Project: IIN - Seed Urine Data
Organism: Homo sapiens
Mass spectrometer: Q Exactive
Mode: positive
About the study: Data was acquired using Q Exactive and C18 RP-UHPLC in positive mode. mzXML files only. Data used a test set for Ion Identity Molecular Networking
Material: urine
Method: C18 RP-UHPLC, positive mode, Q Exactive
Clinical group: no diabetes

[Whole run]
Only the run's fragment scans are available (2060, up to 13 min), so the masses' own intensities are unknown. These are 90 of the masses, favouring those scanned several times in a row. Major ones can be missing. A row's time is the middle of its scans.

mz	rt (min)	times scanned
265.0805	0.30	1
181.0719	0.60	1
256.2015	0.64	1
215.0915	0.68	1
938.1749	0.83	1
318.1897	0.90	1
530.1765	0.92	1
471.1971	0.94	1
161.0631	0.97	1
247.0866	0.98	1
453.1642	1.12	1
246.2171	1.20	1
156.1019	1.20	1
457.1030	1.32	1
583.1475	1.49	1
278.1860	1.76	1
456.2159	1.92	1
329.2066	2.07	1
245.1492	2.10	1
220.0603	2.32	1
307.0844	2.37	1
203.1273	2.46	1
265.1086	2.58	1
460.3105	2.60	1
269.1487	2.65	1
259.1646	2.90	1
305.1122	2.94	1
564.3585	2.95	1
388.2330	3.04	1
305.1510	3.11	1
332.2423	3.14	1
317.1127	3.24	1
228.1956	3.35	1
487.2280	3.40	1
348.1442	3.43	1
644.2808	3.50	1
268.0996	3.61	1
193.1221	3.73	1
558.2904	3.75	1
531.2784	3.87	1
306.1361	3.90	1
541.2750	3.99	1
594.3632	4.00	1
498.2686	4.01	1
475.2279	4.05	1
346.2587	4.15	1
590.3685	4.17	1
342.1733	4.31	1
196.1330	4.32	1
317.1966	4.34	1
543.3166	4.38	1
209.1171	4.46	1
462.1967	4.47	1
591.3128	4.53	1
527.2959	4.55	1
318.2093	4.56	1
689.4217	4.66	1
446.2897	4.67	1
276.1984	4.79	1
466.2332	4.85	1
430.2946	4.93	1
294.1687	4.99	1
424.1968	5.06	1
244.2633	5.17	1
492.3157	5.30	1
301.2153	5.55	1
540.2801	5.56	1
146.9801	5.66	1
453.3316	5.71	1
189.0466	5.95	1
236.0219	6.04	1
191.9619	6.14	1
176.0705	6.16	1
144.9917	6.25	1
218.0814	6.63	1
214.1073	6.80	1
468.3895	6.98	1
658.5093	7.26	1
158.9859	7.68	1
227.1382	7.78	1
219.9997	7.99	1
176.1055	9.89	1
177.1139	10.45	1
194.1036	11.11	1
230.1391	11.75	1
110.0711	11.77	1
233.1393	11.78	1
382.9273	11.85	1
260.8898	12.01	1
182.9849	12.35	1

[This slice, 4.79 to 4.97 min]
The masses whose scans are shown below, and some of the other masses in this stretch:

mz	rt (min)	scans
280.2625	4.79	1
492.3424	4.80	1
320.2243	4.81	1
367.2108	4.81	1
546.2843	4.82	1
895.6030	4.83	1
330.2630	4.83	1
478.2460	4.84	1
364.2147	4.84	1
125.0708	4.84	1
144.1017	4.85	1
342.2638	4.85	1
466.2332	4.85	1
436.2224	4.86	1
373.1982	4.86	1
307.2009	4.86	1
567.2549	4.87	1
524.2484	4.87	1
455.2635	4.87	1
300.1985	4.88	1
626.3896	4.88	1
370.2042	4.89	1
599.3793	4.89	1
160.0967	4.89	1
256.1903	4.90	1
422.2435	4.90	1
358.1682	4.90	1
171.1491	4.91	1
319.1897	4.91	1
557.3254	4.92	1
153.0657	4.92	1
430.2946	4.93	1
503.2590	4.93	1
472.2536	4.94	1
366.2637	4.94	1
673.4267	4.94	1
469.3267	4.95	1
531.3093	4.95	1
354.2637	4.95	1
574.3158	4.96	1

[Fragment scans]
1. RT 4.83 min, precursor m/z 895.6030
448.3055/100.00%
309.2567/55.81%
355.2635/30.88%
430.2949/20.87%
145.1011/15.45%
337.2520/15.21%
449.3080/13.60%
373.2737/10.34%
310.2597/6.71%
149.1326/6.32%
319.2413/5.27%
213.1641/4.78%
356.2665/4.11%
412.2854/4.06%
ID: Tentative composition C52H83N2O10+.
Fragment ions: m/z 145.1011 C11H13+ | m/z 149.1326 C11H17+ | m/z 213.1641 C16H21+ | m/z 309.2567 C23H33+ | m/z 319.2413 C24H31+ | m/z 337.2520 C24H33O+ | m/z 355.2635 C24H35O2+ | m/z 373.2737 C24H37O3+ | m/z 412.2854 C26H38NO3+ | m/z 430.2949 C26H40NO4+ | m/z 448.3055 C26H42NO5+

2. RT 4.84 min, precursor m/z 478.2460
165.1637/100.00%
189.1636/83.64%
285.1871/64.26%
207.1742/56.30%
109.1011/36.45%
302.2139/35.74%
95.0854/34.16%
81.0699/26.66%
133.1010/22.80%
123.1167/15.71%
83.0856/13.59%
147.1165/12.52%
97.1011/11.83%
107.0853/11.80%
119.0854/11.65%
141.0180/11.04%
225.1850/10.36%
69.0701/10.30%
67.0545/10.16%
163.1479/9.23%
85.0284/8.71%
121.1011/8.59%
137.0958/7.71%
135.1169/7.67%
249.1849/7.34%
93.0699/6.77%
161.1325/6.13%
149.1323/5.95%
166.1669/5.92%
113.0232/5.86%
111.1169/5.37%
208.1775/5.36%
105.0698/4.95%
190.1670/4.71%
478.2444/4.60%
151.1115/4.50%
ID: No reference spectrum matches. Tentative formulas, best first: C22H40NO8S+ 0.46. Neutral losses: C6H8O6 to 302.2139. By mass alone: 165.1637 C12H21+, 163.1479 C12H19+, 161.1325 C12H17+, 149.1323 C11H17+, 147.1165 C11H15+, 137.0958 C9H13O+, 135.1169 C10H15+, 133.1010 C10H13+, 123.1167 C9H15+, 121.1011 C9H13+, 119.0854 C9H11+, 113.0232 C5H5O3+, 111.1169 C8H15+, 109.1011 C8H13+, 107.0853 C8H11+, 97.1011 C7H13+, 95.0854 C7H11+, 93.0699 C7H9+, 85.0284 C4H5O2+, 83.0856 C6H11+, 81.0699 C6H9+, 69.0701 C5H9+, 67.0545 C5H7+.

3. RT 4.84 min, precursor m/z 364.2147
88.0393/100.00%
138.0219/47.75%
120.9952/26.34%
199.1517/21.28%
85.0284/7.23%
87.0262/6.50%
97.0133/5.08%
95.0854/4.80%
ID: Ion C17H34NO5S+, likely [M+H]+ of C17H33NO5S; structure open. Class: Carboxylic acids and derivatives.
Fragment ions: m/z 85.0284 C4H5O2+ | m/z 87.0262 C4H7S+ | m/z 88.0393 C3H6NO2+ | m/z 95.0854 C7H11+ | m/z 120.9952 C3H5O3S+ | m/z 138.0219 C3H8NO3S+ | m/z 199.1517 C12H23S+

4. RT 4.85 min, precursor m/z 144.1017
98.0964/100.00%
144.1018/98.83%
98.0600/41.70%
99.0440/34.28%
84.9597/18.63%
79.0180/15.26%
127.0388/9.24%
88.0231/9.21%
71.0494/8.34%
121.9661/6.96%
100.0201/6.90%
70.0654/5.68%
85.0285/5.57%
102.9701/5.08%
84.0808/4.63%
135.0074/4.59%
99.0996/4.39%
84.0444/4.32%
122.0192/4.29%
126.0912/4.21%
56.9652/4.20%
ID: Composition C7H14NO2+; not identified further.
Fragment ions: m/z 70.0654 C4H8N+ (loss of C3H6O2) | m/z 71.0494 C4H7O+ (loss of C3H7NO) | m/z 79.0180 C5H3O+ | m/z 84.0444 C4H6NO+ (loss of C3H8O) | m/z 84.0808 C5H10N+ (loss of C2H4O2) | m/z 85.0285 C4H5O2+ (loss of C3H9N) | m/z 98.0600 C5H8NO+ (loss of C2H6O) | m/z 98.0964 C6H12N+ (loss of CH2O2) | m/z 99.0440 C5H7O2+ (loss of C2H7N) | m/z 126.0912 C7H12NO+ (loss of H2O) | m/z 144.1018 C7H14NO2+ (precursor)

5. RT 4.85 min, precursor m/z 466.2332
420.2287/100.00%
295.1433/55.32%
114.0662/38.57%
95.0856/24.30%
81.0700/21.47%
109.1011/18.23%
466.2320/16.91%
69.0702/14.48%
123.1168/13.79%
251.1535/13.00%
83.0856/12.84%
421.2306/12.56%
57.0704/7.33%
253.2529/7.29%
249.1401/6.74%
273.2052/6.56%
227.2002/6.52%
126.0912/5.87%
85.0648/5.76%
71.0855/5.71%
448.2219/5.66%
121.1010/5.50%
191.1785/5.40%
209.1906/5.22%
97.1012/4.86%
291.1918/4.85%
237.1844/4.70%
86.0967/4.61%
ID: Ion C26H32N3O5+, likely [M+H]+ of C26H31N3O5; structure open.
Fragment ions: m/z 57.0704 C4H9+ | m/z 69.0702 C5H9+ | m/z 71.0855 C5H11+ | m/z 81.0700 C6H9+ | m/z 83.0856 C6H11+ | m/z 85.0648 C5H9O+ | m/z 86.0967 C5H12N+ | m/z 95.0856 C7H11+ | m/z 97.1012 C7H13+ | m/z 109.1011 C8H13+ | m/z 114.0662 C4H8N3O+ | m/z 121.1010 C9H13+ | m/z 123.1168 C9H15+ | m/z 126.0912 C7H12NO+ | m/z 191.1785 C14H23+ | m/z 209.1906 C14H25O+ | m/z 237.1844 C15H25O2+ | m/z 251.1535 C17H19N2+ | m/z 295.1433 C18H19N2O2+ | m/z 420.2287 C25H30N3O3+ (loss of CH2O2) | m/z 448.2219 C26H30N3O4+ (loss of H2O) | m/z 466.2320 C26H32N3O5+ (precursor)

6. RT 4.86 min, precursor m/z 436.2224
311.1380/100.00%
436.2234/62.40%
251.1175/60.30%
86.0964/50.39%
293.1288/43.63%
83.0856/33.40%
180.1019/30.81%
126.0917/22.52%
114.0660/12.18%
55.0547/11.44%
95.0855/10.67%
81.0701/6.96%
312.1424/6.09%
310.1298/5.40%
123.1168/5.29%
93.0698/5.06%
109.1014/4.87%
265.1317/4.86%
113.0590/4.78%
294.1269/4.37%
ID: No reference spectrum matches. Tentative formulas, best first: C25H30N3O4+ 0.77. The first would be C25H29N3O4 as [M+H]+. Assuming C25H30N3O4+: fragment formulas: 311.1380 C18H19N2O3+, 294.1269 C22H16N+, 293.1288 C18H17N2O2+, 251.1175 C16H15N2O+, 180.1019 C10H14NO2+, 126.0917 C7H12NO+, 123.1168 C9H15+, 114.0660 C4H8N3O+, 113.0590 C6H9O2+, 109.1014 C8H13+, 95.0855 C7H11+, 93.0698 C7H9+, 86.0964 C5H12N+, 83.0856 C6H11+, 81.0701 C6H9+, 55.0547 C4H7+.

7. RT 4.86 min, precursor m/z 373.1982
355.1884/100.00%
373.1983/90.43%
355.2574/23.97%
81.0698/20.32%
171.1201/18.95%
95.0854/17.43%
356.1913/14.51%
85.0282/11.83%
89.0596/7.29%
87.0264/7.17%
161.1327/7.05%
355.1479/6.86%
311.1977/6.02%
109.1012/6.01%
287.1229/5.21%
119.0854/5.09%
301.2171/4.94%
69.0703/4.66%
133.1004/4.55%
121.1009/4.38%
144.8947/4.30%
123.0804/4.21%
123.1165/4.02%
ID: Ion C20H30NaO5+, likely [M+Na]+ of C20H30O5; structure open.
Fragment ions: m/z 69.0703 C5H9+ | m/z 81.0698 C6H9+ | m/z 85.0282 C4H5O2+ | m/z 95.0854 C7H11+ | m/z 109.1012 C8H13+ | m/z 119.0854 C9H11+ | m/z 121.1009 C9H13+ | m/z 123.0804 C8H11O+ | m/z 123.1165 C9H15+ | m/z 133.1004 C10H13+ | m/z 161.1327 C12H17+ | m/z 311.1977 C19H28NaO2+ (loss of CH2O3) | m/z 355.1884 C20H28NaO4+ (loss of H2O) | m/z 373.1983 C20H30NaO5+ (precursor)

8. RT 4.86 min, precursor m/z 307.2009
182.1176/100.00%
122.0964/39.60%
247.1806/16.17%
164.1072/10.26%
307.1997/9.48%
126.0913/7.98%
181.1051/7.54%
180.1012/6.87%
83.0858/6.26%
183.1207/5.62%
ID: Tentative composition C17H27N2O3+.
Fragment ions: m/z 83.0858 C6H11+ | m/z 122.0964 C8H12N+ | m/z 126.0913 C7H12NO+ | m/z 164.1072 C10H14NO+ | m/z 180.1012 C10H14NO2+ | m/z 182.1176 C10H16NO2+ | m/z 247.1806 C15H23N2O+ (loss of C2H4O2) | m/z 307.1997 C17H27N2O3+ (precursor)

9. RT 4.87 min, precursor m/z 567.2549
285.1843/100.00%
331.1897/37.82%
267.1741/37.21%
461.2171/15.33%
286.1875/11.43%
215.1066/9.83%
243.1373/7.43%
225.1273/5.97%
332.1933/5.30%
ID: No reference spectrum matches. Tentative formulas, best first: C27H39N2O11+ 0.23.

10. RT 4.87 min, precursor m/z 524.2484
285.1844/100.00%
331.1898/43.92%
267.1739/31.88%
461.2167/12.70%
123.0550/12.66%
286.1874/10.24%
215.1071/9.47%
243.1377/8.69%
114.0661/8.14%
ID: Ion C26H38NO10+, likely [M+NH4]+ of C26H34O10; structure open. Class: Prenol lipids.
Fragment ions: m/z 215.1071 C14H15O2+ | m/z 243.1377 C16H19O2+ | m/z 267.1739 C19H23O+ | m/z 285.1844 C19H25O2+ | m/z 331.1898 C20H27O4+ | m/z 461.2167 C25H33O8+ (loss of CH5NO2)

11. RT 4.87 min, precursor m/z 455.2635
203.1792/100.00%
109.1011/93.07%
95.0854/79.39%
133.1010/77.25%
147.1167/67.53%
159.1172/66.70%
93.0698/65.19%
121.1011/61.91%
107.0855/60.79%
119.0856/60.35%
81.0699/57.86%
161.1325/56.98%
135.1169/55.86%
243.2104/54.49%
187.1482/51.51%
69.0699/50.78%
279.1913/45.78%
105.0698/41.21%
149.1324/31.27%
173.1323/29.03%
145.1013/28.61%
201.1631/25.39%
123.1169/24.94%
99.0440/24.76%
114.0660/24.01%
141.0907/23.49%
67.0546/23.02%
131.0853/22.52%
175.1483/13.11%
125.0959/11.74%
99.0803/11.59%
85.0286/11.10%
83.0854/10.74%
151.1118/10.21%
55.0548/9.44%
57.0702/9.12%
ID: Composition C24H39O8+; not identified further.
Fragment ions: m/z 55.0548 C4H7+ | m/z 57.0702 C4H9+ | m/z 67.0546 C5H7+ | m/z 69.0699 C5H9+ | m/z 81.0699 C6H9+ | m/z 83.0854 C6H11+ | m/z 85.0286 C4H5O2+ | m/z 93.0698 C7H9+ | m/z 95.0854 C7H11+ | m/z 99.0440 C5H7O2+ | m/z 99.0803 C6H11O+ | m/z 105.0698 C8H9+ | m/z 107.0855 C8H11+ | m/z 109.1011 C8H13+ | m/z 119.0856 C9H11+ | m/z 121.1011 C9H13+ | m/z 123.1169 C9H15+ | m/z 125.0959 C8H13O+ | m/z 131.0853 C10H11+ | m/z 133.1010 C10H13+ | m/z 135.1169 C10H15+ | m/z 141.0907 C8H13O2+ | m/z 145.1013 C11H13+ | m/z 147.1167 C11H15+ | m/z 149.1324 C11H17+ | m/z 151.1118 C10H15O+ | m/z 159.1172 C12H15+ | m/z 161.1325 C12H17+ | m/z 173.1323 C13H17+ | m/z 175.1483 C13H19+ | m/z 187.1482 C14H19+ | m/z 201.1631 C15H21+ | m/z 203.1792 C15H23+ | m/z 243.2104 C18H27+

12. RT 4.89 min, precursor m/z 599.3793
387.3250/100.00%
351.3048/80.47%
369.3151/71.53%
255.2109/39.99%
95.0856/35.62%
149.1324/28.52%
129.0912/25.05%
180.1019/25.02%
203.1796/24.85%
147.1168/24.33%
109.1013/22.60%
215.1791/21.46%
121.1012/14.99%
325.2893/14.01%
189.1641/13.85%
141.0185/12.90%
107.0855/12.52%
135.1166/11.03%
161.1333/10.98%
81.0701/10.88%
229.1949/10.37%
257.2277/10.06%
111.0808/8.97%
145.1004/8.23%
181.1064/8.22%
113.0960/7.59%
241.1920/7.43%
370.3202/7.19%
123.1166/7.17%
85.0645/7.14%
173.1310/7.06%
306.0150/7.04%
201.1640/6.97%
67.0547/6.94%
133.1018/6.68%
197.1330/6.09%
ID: Ion C32H55O10+, likely [M+H]+ of C32H54O10; structure open. Class: Steroids and steroid derivatives.
Fragment ions: m/z 67.0547 C5H7+ | m/z 81.0701 C6H9+ | m/z 85.0645 C5H9O+ | m/z 95.0856 C7H11+ | m/z 107.0855 C8H11+ | m/z 109.1013 C8H13+ | m/z 111.0808 C7H11O+ | m/z 113.0960 C7H13O+ | m/z 121.1012 C9H13+ | m/z 123.1166 C9H15+ | m/z 129.0912 C7H13O2+ | m/z 133.1018 C10H13+ | m/z 135.1166 C10H15+ | m/z 141.0185 C6H5O4+ | m/z 145.1004 C11H13+ | m/z 147.1168 C11H15+ | m/z 149.1324 C11H17+ | m/z 161.1333 C12H17+ | m/z 189.1641 C14H21+ | m/z 197.1330 C15H17+ | m/z 201.1640 C15H21+ | m/z 203.1796 C15H23+ | m/z 215.1791 C16H23+ | m/z 229.1949 C17H25+ | m/z 255.2109 C19H27+ | m/z 325.2893 C24H37+ | m/z 369.3151 C26H41O+ | m/z 387.3250 C26H43O2+

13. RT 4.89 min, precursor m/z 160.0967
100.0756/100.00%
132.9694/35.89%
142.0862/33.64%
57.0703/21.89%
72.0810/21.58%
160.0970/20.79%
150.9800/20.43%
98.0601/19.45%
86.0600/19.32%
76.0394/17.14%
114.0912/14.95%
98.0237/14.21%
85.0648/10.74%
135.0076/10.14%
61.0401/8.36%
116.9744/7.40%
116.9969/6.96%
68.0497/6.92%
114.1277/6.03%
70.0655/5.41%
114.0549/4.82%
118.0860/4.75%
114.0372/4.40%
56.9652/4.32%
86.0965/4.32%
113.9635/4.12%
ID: Ion C7H14NO3+, likely [M+H]+ of C7H13NO3; structure open.
Candidates for C7H13NO3 [M+H]+, with the chance of each: Gly-C5:0, CCCCC(=O)NCC(=O)O 7% | Isovalerylglycine, CC(C)CC(=O)NCC(=O)O 4% | 2-methylbutyrylglycine, CCC(C)C(=O)NCC(=O)O 3% | other 86%
Fragment ions: m/z 57.0703 C4H9+ | m/z 68.0497 C4H6N+ (loss of C3H8O3) | m/z 70.0655 C4H8N+ (loss of C3H6O3) | m/z 72.0810 C4H10N+ (loss of C3H4O3) | m/z 76.0394 C2H6NO2+ (loss of C5H8O) | m/z 85.0648 C5H9O+ (loss of C2H5NO2) | m/z 86.0600 C4H8NO+ (loss of C3H6O2) | m/z 86.0965 C5H12N+ (loss of C2H2O3) | m/z 98.0237 C4H4NO2+ | m/z 98.0601 C5H8NO+ (loss of C2H6O2) | m/z 100.0756 C5H10NO+ (loss of C2H4O2) | m/z 114.0549 C5H8NO2+ (loss of C2H6O) | m/z 114.0912 C6H12NO+ (loss of CH2O2) | m/z 118.0860 C5H12NO2+ (loss of C2H2O) | m/z 142.0862 C7H12NO2+ (loss of H2O) | m/z 160.0970 C7H14NO3+ (precursor)

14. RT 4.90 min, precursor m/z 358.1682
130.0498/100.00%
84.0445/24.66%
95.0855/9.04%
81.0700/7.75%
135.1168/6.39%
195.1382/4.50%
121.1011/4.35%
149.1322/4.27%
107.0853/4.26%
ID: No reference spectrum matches. Tentative formulas, best first: C17H28NO5S+ 0.84. Assuming C17H28NO5S+: fragment formulas: 195.1382 C12H19O2+, 149.1322 C11H17+, 135.1168 C10H15+, 130.0498 C5H8NO3+, 121.1011 C9H13+, 107.0853 C8H11+, 95.0855 C7H11+, 84.0445 C4H6NO+, 81.0700 C6H9+.

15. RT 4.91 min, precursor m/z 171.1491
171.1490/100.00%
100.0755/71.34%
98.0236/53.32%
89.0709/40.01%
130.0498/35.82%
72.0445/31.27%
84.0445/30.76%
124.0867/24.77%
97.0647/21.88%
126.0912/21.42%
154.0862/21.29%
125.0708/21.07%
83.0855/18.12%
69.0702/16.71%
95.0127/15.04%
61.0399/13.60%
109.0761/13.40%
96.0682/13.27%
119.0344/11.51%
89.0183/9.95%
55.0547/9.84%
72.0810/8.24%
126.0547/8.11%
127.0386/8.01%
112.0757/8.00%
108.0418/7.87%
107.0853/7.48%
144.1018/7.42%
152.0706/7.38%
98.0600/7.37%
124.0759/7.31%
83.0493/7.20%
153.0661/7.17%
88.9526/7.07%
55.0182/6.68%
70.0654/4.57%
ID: Ion C9H19N2O+, likely [M+H]+ of C9H18N2O; structure open.
Fragment ions: m/z 55.0182 C3H3O+ | m/z 55.0547 C4H7+ | m/z 69.0702 C5H9+ | m/z 70.0654 C4H8N+ | m/z 72.0445 C3H6NO+ (loss of C6H13N) | m/z 72.0810 C4H10N+ (loss of C5H9NO) | m/z 83.0493 C5H7O+ (loss of C4H12N2) | m/z 83.0855 C6H11+ (loss of C3H8N2O) | m/z 84.0445 C4H6NO+ (loss of C5H13N) | m/z 89.0709 C3H9N2O+ (loss of C6H10) | m/z 97.0647 C6H9O+ (loss of C3H10N2) | m/z 98.0600 C5H8NO+ (loss of C4H11N) | m/z 100.0755 C5H10NO+ (loss of C4H9N) | m/z 107.0853 C8H11+ | m/z 109.0761 C6H9N2+ | m/z 112.0757 C6H10NO+ (loss of C3H9N) | m/z 126.0912 C7H12NO+ (loss of C2H7N) | m/z 171.1490 C9H19N2O+ (precursor)

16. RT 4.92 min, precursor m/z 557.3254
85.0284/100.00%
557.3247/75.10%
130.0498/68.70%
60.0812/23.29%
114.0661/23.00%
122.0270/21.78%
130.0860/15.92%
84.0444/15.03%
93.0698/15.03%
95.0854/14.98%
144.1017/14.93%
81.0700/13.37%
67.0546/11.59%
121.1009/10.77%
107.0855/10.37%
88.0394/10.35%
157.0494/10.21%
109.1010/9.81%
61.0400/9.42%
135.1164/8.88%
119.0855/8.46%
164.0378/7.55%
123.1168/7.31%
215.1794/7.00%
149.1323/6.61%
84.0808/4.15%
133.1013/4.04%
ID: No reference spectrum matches. No formula scored well. By mass alone: 149.1323 C11H17+, 144.1017 C7H14NO2+, 135.1164 C10H15+, 130.0860 C6H12NO2+, 130.0498 C5H8NO3+, 123.1168 C9H15+, 121.1009 C9H13+, 119.0855 C9H11+, 114.0661 C4H8N3O+, 109.1010 C8H13+, 107.0855 C8H11+, 95.0854 C7H11+, 93.0698 C7H9+, 88.0394 C3H6NO2+, 85.0284 C4H5O2+, 84.0444 C4H6NO+, 81.0700 C6H9+, 67.0546 C5H7+, 60.0812 C3H10N+.

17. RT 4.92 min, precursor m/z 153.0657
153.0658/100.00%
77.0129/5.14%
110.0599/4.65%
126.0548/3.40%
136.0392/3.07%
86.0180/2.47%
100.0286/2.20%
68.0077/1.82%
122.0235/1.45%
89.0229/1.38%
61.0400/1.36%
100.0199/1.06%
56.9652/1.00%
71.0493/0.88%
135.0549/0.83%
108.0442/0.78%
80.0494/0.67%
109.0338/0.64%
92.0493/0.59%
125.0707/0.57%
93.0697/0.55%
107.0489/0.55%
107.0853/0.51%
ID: Likely N1-Methyl-2-pyridone-5-carboxamide, Cn1cc(C(N)=O)ccc1=O (C7H8N2O2, [M+H]+).
Candidates for C7H8N2O2 [M+H]+, with the chance of each: N1-Methyl-2-pyridone-5-carboxamide, Cn1cc(C(N)=O)ccc1=O 86% | other 14%
Fragment ions: m/z 71.0493 C4H7O+ (loss of C3H2N2O) | m/z 77.0129 C4HN2+ (loss of C3H8O2) | m/z 80.0494 C5H6N+ (loss of C2H3NO2) | m/z 92.0493 C6H6N+ (loss of CH3NO2) | m/z 108.0442 C6H6NO+ (loss of CH3NO) | m/z 110.0599 C6H8NO+ (loss of HNCO) | m/z 122.0235 C6H4NO2+ (loss of CH5N) | m/z 125.0707 C6H9N2O+ (loss of CO) | m/z 126.0548 C6H8NO2+ (loss of HCN) | m/z 135.0549 C7H7N2O+ (loss of H2O) | m/z 136.0392 C7H6NO2+ (loss of NH3) | m/z 153.0658 C7H9N2O2+ (precursor)

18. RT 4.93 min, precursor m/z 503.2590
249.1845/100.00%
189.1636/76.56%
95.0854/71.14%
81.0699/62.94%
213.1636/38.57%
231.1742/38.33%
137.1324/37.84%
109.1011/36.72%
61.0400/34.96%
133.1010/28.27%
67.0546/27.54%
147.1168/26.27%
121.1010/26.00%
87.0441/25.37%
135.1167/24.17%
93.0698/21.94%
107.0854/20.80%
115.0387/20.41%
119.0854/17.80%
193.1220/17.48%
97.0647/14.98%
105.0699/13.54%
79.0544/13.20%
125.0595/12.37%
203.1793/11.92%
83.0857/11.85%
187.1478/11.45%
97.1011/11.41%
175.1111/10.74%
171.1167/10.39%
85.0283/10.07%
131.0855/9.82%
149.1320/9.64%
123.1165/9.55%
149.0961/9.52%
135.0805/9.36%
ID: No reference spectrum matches. Tentative formulas, best first: C23H39N2O10+ 0.65. Assuming C23H39N2O10+: assigned product ions: 249.1845 C16H25O2+, 231.1742 C16H23O+, 213.1636 C16H21+, 203.1793 C15H23+, 193.1220 C12H17O2+, 189.1636 C14H21+, 187.1478 C14H19+, 175.1111 C12H15O+, 171.1167 C13H15+, 149.1320 C11H17+, 149.0961 C10H13O+, 147.1168 C11H15+, 137.1324 C10H17+, 135.1167 C10H15+, 135.0805 C9H11O+, 133.1010 C10H13+, 131.0855 C10H11+, 125.0595 C7H9O2+, 123.1165 C9H15+, 121.1010 C9H13+, 119.0854 C9H11+, 115.0387 C5H7O3+, 109.1011 C8H13+, 107.0854 C8H11+, 105.0699 C8H9+, 97.1011 C7H13+, 97.0647 C6H9O+, 95.0854 C7H11+, 93.0698 C7H9+, 87.0441 C4H7O2+, 85.0283 C4H5O2+, 83.0857 C6H11+, 81.0699 C6H9+, 79.0544 C6H7+, 67.0546 C5H7+.

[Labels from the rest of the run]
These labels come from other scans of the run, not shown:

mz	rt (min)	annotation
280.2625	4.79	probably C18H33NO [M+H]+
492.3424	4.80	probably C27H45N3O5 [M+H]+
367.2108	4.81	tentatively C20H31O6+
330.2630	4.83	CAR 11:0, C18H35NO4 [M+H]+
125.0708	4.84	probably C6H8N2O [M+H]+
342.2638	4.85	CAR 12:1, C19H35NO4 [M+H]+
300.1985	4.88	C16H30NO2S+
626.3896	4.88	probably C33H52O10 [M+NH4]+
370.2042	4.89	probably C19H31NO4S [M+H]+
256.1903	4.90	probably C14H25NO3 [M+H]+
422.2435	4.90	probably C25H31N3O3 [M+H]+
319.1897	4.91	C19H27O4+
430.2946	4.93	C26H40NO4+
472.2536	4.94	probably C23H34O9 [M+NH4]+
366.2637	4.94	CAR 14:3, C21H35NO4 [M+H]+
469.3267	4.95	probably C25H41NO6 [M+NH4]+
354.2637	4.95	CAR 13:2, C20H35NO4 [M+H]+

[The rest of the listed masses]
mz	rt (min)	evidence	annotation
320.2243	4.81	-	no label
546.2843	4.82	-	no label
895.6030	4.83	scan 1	tentatively C52H83N2O10+
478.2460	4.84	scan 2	no label
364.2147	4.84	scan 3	probably C17H33NO5S [M+H]+
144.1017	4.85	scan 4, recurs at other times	C7H14NO2+ (perhaps background, or a peak's tail)
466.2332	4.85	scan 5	probably C26H31N3O5 [M+H]+
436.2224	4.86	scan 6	no label
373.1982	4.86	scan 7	probably C20H30O5 [M+Na]+
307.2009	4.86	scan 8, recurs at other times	tentatively C17H27N2O3+ (perhaps background, or a peak's tail)
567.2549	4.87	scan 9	no label
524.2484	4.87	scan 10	probably C26H34O10 [M+NH4]+
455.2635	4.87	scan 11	C24H39O8+
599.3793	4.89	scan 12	probably C32H54O10 [M+H]+
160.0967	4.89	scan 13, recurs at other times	probably C7H13NO3 [M+H]+ (perhaps background, or a peak's tail)
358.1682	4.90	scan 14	no label
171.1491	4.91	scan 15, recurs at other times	probably C9H18N2O [M+H]+ (perhaps background, or a peak's tail)
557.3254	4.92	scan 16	no label
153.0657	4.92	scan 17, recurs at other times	likely N1-Methyl-2-pyridone-5-carboxamide, C7H8N2O2 [M+H]+ (perhaps background, or a peak's tail)
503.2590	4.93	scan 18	no label
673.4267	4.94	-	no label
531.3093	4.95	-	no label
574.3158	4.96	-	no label